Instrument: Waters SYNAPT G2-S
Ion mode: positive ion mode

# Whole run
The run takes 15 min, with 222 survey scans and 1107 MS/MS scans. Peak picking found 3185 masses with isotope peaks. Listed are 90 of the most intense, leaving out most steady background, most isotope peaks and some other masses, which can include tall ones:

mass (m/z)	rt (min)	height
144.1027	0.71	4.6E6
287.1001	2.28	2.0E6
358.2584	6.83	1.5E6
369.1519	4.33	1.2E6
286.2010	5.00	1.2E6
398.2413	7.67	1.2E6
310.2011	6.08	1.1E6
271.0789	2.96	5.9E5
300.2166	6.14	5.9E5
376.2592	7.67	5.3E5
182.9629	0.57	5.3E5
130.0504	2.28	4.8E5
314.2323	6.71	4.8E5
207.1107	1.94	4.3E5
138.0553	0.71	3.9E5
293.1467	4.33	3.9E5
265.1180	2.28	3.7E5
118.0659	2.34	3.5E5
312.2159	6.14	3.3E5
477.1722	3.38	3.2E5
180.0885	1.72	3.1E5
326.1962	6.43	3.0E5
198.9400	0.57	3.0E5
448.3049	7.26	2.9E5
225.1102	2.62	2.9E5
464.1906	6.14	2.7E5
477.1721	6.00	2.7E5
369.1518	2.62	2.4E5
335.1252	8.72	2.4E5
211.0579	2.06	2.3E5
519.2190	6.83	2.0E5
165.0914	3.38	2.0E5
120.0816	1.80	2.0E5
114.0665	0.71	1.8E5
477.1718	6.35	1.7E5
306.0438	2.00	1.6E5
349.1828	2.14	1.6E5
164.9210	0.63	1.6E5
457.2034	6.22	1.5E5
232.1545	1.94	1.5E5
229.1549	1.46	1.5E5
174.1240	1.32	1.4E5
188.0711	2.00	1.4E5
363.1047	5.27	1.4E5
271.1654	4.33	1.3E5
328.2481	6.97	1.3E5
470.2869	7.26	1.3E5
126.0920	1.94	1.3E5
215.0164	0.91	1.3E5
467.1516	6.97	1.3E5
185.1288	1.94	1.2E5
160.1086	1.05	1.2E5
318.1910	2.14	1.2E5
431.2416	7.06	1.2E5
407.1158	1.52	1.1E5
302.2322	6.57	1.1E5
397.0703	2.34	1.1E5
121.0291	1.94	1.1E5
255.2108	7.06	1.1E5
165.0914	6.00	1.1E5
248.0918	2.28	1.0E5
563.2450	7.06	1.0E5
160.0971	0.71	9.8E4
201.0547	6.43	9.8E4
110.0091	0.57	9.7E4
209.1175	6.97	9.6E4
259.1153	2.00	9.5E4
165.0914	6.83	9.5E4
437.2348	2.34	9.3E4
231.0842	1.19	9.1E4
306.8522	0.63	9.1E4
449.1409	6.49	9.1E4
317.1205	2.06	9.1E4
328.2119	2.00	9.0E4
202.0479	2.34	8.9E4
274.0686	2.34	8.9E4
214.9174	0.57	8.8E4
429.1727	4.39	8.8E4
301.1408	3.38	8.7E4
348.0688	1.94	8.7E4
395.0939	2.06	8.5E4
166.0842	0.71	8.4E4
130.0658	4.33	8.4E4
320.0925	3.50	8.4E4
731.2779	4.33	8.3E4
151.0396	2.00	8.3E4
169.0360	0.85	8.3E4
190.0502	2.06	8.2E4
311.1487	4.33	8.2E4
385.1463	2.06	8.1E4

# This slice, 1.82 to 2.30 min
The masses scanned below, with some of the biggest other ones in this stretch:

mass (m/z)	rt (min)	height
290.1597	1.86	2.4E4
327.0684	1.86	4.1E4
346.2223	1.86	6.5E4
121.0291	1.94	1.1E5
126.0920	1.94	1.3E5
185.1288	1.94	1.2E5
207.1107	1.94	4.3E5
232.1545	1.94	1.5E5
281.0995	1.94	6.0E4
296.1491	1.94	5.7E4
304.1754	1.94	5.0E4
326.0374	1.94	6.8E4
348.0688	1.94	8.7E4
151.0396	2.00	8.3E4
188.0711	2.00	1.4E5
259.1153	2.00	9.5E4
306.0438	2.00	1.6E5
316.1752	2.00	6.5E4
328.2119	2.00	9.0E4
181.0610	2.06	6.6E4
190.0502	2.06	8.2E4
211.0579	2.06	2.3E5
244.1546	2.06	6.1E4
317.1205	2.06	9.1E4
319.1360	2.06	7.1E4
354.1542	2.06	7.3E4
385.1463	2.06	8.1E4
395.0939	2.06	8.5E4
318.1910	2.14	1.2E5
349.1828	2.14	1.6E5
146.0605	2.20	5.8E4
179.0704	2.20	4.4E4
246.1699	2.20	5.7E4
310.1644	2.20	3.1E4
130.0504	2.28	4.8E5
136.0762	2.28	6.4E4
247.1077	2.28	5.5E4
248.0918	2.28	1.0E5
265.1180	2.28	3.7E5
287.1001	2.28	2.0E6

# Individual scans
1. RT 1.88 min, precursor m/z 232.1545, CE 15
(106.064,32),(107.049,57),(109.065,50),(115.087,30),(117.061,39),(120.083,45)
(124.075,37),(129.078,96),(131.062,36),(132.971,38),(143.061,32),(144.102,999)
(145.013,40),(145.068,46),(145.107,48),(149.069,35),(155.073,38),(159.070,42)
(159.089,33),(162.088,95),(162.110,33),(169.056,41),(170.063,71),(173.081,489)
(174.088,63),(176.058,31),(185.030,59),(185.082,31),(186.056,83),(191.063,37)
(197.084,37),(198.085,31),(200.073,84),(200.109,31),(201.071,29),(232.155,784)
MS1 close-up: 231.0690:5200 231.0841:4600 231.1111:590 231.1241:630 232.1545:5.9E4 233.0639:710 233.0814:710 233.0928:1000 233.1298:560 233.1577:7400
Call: Ion formula probably C11H22NO4+. (p = 0.87).
Fragment ions:
  107.049 = C7H7O+
  109.065 = C7H9O+
  144.102 = C7H14NO2+ (C4H8O2 lost)
  173.081 = C8H13O4+ (C3H9N lost)
  232.155 = precursor

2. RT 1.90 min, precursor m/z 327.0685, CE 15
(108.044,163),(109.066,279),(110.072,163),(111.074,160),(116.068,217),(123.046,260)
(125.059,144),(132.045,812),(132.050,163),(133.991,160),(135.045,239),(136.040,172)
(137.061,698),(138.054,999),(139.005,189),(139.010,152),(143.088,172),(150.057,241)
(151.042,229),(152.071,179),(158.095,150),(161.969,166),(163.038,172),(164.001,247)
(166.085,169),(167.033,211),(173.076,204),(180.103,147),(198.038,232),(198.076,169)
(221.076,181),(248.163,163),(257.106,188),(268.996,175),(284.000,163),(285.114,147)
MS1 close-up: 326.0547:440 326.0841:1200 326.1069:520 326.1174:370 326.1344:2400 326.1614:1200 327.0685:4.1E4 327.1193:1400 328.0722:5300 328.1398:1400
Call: Ion formula probably C12H16NaO9+. The call may need more than this one scan. Some main peaks are unassigned, so the spectrum may be mixed.

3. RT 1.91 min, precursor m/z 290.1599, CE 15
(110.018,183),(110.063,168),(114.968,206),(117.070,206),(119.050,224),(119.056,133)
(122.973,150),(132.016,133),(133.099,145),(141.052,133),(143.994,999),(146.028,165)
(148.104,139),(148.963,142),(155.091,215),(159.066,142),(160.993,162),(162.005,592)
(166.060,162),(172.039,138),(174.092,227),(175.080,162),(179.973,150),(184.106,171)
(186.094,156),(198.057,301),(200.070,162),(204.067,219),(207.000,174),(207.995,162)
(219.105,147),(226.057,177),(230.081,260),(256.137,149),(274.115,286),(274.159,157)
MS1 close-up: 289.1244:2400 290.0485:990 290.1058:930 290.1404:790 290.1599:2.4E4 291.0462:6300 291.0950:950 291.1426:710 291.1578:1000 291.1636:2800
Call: Ion formula probably C13H24NO6+. This scan alone may not settle the call. Some main peaks are unassigned, so the spectrum may be mixed.

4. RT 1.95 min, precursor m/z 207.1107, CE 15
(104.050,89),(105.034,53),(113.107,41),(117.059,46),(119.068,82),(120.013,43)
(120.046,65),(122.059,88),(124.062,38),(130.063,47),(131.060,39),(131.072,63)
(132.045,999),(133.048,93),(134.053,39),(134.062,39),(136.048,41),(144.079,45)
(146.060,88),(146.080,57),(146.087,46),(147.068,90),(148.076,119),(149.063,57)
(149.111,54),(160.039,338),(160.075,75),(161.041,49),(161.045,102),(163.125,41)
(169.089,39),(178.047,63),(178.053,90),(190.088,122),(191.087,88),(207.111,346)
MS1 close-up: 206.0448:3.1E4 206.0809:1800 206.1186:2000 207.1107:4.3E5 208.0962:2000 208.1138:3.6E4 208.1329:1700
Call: Ion formula probably C11H15N2O2+. The call may need more than this one scan. (p = 0.64).
Fragment ions:
  104.050 = C7H6N+ (C4H9NO2 lost)
  105.034 = C7H5O+ (C4H10N2O lost)
  122.059 = C7H8NO+ (C4H7NO lost)
  132.045 = C8H6NO+ (C3H9NO lost)
  146.060 = C9H8NO+ (C2H7NO lost)
  148.076 = C9H10NO+ (C2H5NO lost)
  160.075 = C10H10NO+ (CH5NO lost)
  190.088 = C11H12NO2+ (NH3 lost)

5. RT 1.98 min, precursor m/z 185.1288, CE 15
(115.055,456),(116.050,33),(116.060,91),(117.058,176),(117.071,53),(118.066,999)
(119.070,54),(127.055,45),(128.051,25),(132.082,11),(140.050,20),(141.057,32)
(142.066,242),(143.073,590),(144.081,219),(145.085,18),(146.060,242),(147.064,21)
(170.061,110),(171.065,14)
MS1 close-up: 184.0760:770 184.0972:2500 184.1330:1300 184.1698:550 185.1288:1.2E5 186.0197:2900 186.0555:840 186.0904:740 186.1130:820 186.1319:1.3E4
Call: Ion formula probably C9H17N2O2+. Some main peaks are unassigned, so the spectrum may be mixed.

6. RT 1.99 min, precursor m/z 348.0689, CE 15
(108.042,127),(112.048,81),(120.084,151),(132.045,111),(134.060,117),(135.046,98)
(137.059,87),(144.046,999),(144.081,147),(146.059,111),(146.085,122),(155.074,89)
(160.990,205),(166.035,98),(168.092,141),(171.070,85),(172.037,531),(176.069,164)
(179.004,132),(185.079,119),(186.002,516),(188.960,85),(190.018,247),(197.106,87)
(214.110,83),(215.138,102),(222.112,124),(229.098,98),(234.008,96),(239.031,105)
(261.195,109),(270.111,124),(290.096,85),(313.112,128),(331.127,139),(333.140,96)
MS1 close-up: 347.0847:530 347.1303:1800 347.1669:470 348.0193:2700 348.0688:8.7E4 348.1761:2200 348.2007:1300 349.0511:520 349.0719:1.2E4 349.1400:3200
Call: Likely formula C14H15NO8 ([M+Na]+, ion C14H15NNaO8+). This scan alone may not settle the call. (p = 0.72).
Fragment ions:
  108.042 = C4H7NNaO+
  132.045 = C8H6NO+
  134.060 = C8H8NO+
  137.059 = C8H9O2+
  144.046 = C9H6NO+
  144.081 = C10H10N+
  166.035 = C4H8NO6+ (C10H7NaO2 lost)
  172.037 = C8H7NNaO2+ (C6H8O6 lost)
  239.031 = C12H8NaO4+ (C2H7NO4 lost)

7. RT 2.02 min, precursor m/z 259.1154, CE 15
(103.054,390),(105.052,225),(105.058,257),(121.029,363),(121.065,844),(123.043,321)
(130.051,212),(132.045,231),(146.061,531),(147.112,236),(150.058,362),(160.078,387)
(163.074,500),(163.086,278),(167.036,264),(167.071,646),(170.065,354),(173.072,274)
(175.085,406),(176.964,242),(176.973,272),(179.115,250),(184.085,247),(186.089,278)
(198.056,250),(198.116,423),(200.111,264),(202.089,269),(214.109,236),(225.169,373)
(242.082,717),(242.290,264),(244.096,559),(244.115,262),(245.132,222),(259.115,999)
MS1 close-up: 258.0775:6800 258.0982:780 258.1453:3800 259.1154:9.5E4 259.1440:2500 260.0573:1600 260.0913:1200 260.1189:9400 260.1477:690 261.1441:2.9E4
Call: Precursor loses C2H5NO2 to 184.085. Small ions: 147.112 C6H15N2O2+, 103.054 C8H7+.

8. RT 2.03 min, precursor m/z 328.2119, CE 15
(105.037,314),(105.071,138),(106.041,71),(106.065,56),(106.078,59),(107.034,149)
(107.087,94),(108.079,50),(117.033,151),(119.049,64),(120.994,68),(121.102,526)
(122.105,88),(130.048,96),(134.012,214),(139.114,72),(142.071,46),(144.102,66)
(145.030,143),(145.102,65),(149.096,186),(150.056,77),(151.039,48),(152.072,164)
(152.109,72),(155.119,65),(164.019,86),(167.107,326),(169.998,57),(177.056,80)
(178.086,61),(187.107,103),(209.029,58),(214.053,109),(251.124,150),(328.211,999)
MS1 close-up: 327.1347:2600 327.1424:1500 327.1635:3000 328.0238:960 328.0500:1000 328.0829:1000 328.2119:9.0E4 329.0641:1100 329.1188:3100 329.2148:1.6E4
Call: Ion formula probably C17H30NO5+. (p = 0.58).
Fragment ions:
  105.071 = C8H9+
  106.065 = C7H8N+
  107.034 = C3H7O4+
  107.087 = C8H11+
  117.033 = C8H5O+
  119.049 = C8H7O+
  121.102 = C9H13+
  144.102 = C7H14NO2+ (C10H16O3 lost)
  145.102 = C11H13+
  149.096 = C10H13O+ (C7H17NO4 lost)
  150.056 = C8H8NO2+
  151.039 = C8H7O3+
  152.072 = C8H10NO2+ (C9H20O3 lost)
  167.107 = C10H15O2+ (C7H15NO3 lost)
  177.056 = C10H9O3+
  178.086 = C10H12NO2+
  328.211 = precursor

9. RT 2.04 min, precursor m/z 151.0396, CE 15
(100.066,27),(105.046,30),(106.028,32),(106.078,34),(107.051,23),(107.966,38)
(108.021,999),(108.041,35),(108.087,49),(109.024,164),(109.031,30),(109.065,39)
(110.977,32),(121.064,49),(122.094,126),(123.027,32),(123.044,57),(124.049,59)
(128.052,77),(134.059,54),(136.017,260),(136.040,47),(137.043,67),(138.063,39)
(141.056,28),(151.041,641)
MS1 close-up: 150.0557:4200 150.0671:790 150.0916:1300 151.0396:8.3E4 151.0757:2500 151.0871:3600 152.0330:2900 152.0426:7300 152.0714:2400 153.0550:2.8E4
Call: Ranked ion formulas (unconfirmed): C8H7O3+, score 0.74.

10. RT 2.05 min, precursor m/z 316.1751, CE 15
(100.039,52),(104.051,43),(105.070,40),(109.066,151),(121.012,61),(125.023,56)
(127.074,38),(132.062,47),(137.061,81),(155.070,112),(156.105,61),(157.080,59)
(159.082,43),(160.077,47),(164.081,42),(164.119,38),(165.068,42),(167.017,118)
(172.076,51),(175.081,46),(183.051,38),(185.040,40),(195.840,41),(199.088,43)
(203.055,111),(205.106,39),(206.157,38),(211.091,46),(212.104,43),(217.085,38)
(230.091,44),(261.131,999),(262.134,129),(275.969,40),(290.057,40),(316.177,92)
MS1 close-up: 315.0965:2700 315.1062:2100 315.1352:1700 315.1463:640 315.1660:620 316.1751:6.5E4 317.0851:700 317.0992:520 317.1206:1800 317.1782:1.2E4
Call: Composition C15H26NO6+; not identified further. This scan alone may not settle the call. (p = 0.95).
Fragment ions:
  100.039 = C4H6NO2+
  104.051 = C7H6N+
  109.066 = C7H9O+
  121.012 = C3H5O5+ (C12H21NO lost)
  125.023 = C6H5O3+ (C9H21NO3 lost)
  155.070 = C8H11O3+ (C7H15NO3 lost)
  160.077 = C10H10NO+
  172.076 = C11H10NO+
  203.055 = C8H11O6+ (C7H15N lost)
  261.131 = C12H21O6+ (C3H5N lost)
  316.177 = precursor

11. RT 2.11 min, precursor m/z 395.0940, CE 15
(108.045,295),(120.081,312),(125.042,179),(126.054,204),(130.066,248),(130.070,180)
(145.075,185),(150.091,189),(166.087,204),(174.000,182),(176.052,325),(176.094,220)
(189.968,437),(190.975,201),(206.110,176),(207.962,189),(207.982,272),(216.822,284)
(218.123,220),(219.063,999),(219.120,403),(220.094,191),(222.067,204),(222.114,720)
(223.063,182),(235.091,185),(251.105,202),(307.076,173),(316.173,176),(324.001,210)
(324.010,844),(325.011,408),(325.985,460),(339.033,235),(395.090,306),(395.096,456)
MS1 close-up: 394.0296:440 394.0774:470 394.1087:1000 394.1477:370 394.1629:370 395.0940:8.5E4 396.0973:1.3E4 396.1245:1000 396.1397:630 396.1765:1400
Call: Precursor loses C4H8 to 339.033, C6H8O6 to 219.063. Small ions: 130.066 C9H8N+, 120.081 C8H10N+. Often a marker: 130.066 (indole methylene), 120.081 (phenylalanine immonium); isomers are possible.

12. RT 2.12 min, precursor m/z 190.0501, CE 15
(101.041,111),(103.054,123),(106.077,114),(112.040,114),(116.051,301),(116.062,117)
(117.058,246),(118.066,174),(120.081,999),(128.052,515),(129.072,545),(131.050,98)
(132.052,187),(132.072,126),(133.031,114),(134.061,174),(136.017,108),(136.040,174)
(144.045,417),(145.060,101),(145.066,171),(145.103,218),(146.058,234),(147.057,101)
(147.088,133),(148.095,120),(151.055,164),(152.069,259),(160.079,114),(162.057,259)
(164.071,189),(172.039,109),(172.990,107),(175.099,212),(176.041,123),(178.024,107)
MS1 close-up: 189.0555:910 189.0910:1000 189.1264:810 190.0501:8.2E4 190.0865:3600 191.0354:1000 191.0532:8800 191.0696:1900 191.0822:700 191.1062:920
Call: Ion formula probably C10H8NO3+. Some main peaks are unassigned, so the spectrum may be mixed.

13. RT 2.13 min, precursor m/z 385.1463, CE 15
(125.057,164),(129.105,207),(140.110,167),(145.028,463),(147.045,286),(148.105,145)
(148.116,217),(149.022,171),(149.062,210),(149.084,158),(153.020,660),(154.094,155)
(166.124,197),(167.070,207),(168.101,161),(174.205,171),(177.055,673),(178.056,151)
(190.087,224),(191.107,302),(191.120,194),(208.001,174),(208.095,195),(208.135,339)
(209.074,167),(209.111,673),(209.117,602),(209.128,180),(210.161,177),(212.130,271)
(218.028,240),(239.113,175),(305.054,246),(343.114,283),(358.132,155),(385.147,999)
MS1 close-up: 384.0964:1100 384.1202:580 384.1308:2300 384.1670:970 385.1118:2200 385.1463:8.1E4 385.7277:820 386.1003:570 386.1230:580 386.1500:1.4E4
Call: Composition C16H26NaO9+; not identified further. This scan alone may not settle the call. Some main peaks are unassigned, so the spectrum may be mixed.

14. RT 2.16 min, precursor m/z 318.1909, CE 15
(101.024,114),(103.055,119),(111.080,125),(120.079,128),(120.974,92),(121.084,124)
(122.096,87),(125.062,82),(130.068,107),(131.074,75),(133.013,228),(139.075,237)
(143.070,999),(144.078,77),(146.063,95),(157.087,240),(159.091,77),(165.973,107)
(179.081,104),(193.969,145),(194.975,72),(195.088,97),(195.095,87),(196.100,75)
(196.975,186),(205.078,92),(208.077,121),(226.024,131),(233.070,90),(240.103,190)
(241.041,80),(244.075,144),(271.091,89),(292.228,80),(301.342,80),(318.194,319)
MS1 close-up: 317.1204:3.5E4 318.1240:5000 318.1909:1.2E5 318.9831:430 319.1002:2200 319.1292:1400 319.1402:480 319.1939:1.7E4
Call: Ion formula probably C15H28NO6+. (p = 0.63).
Fragment ions:
  101.024 = C4H5O3+
  103.055 = C8H7+
  111.080 = C7H11O+
  122.096 = C8H12N+ (C7H16O6 lost)
  133.013 = C4H5O5+ (C11H23NO lost)
  139.075 = C8H11O2+ (C7H17NO4 lost)
  143.070 = C7H11O3+ (C8H17NO3 lost)
  157.087 = C8H13O3+ (C7H15NO3 lost)
  195.088 = C7H15O6+ (C8H13N lost)
  318.194 = precursor

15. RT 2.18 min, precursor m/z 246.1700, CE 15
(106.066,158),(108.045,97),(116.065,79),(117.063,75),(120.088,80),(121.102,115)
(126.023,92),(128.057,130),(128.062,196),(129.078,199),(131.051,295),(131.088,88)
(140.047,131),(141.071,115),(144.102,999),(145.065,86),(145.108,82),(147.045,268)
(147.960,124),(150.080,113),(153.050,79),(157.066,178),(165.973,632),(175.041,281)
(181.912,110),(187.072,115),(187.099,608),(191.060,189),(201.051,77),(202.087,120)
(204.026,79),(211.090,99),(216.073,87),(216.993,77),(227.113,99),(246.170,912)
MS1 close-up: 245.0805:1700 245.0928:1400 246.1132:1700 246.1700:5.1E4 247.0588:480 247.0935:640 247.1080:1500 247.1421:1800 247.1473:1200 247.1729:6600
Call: Composition C12H24NO4+; not identified further. This scan alone may not settle the call. Some main peaks are unassigned, so the spectrum may be mixed.

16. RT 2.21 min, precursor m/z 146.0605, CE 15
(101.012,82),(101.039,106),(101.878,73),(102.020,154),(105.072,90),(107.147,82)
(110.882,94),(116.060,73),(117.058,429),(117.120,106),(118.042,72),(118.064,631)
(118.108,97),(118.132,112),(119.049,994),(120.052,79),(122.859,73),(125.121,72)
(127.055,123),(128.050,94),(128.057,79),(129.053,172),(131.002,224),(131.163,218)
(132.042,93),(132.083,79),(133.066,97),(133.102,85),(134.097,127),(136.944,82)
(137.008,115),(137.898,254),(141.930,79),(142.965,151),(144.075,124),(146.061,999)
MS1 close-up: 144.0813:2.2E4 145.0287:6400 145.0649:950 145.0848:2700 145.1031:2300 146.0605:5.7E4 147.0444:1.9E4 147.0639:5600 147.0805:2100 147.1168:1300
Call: Ion formula probably C9H8NO+. (p = 0.87).
Fragment ions:
  101.039 = C8H5+ (CH3NO lost)
  118.064 = C8H8N+ (CO lost)
  119.049 = C8H7O+ (HCN lost)
  128.050 = C9H6N+ (H2O lost)
  146.061 = precursor

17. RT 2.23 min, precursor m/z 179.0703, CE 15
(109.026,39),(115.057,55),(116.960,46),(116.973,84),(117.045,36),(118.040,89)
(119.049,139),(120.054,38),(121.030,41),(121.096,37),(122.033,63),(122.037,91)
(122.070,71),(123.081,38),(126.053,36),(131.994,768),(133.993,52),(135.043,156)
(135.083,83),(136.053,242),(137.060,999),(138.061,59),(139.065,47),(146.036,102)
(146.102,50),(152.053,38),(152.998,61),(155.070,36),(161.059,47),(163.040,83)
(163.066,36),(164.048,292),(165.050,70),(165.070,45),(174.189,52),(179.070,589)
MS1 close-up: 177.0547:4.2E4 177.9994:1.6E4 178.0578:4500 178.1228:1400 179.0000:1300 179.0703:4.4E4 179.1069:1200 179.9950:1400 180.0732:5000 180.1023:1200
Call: Composition C10H11O3+; not identified further. (p = 0.92).
Fragment ions:
  119.049 = C8H7O+ (C2H4O2 lost)
  121.030 = C7H5O2+ (C3H6O lost)
  135.043 = C8H7O2+ (C2H4O lost)
  137.060 = C8H9O2+ (C2H2O lost)
  161.059 = C10H9O2+ (H2O lost)
  163.040 = C9H7O3+ (CH4 lost)
  179.070 = precursor

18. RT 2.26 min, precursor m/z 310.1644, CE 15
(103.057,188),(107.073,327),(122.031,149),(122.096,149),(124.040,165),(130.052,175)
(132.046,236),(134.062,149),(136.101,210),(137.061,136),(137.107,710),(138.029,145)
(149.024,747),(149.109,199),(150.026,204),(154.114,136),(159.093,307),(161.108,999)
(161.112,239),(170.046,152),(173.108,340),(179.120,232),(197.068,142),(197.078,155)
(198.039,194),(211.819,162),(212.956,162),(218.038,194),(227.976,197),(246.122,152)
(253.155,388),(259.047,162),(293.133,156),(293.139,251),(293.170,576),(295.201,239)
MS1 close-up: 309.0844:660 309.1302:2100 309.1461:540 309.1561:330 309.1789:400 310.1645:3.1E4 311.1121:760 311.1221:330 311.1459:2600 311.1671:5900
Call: Composition C16H24NO5+; not identified further. This scan alone may not settle the call. Some main peaks are unassigned, so the spectrum may be mixed.

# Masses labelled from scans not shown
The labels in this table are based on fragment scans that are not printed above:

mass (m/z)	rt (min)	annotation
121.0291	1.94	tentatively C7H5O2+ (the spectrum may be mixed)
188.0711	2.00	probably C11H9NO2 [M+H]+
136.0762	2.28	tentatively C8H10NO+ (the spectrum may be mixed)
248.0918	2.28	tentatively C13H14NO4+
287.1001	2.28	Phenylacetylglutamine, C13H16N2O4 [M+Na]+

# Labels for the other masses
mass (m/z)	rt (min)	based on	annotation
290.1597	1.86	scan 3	tentatively C13H24NO6+ (the spectrum may be mixed)
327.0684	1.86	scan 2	tentatively C12H16NaO9+ (the spectrum may be mixed)
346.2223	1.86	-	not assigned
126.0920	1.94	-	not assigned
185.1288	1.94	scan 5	tentatively C9H17N2O2+ (the spectrum may be mixed)
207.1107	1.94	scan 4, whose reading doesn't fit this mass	not assigned
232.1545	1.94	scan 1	tentatively C11H22NO4+
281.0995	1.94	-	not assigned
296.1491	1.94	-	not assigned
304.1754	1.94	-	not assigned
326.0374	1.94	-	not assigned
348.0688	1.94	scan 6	probably C14H15NO8 [M+Na]+
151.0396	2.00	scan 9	not assigned
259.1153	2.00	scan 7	not assigned
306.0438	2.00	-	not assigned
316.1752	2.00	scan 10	probably C15H26NO6+
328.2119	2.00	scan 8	tentatively C17H30NO5+
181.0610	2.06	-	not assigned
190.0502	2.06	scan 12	tentatively C10H8NO3+ (the spectrum may be mixed)
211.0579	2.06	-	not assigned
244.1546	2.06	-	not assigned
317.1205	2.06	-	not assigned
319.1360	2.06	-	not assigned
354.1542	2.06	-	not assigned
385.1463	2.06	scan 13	probably C16H26NaO9+ (the spectrum may be mixed)
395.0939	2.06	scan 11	not assigned
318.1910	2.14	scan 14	tentatively C15H28NO6+
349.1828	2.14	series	likely a PEG-type polymer or detergent, one of a series with steps of C2H4O
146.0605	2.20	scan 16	tentatively C9H8NO+
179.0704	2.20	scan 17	C10H11O3+
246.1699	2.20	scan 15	probably C12H24NO4+ (the spectrum may be mixed)
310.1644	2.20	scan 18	probably C16H24NO5+ (the spectrum may be mixed)
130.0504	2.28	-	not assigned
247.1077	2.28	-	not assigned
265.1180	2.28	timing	probably [M+H]+ of the molecule that gives 287.1001 (Phenylacetylglutamine)

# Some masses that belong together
- At 2.28 min, 2 masses probably come from one molecule, Phenylacetylglutamine (C13H16N2O4): 287.1001 [M+Na]+ and 265.1180 [M+H]+.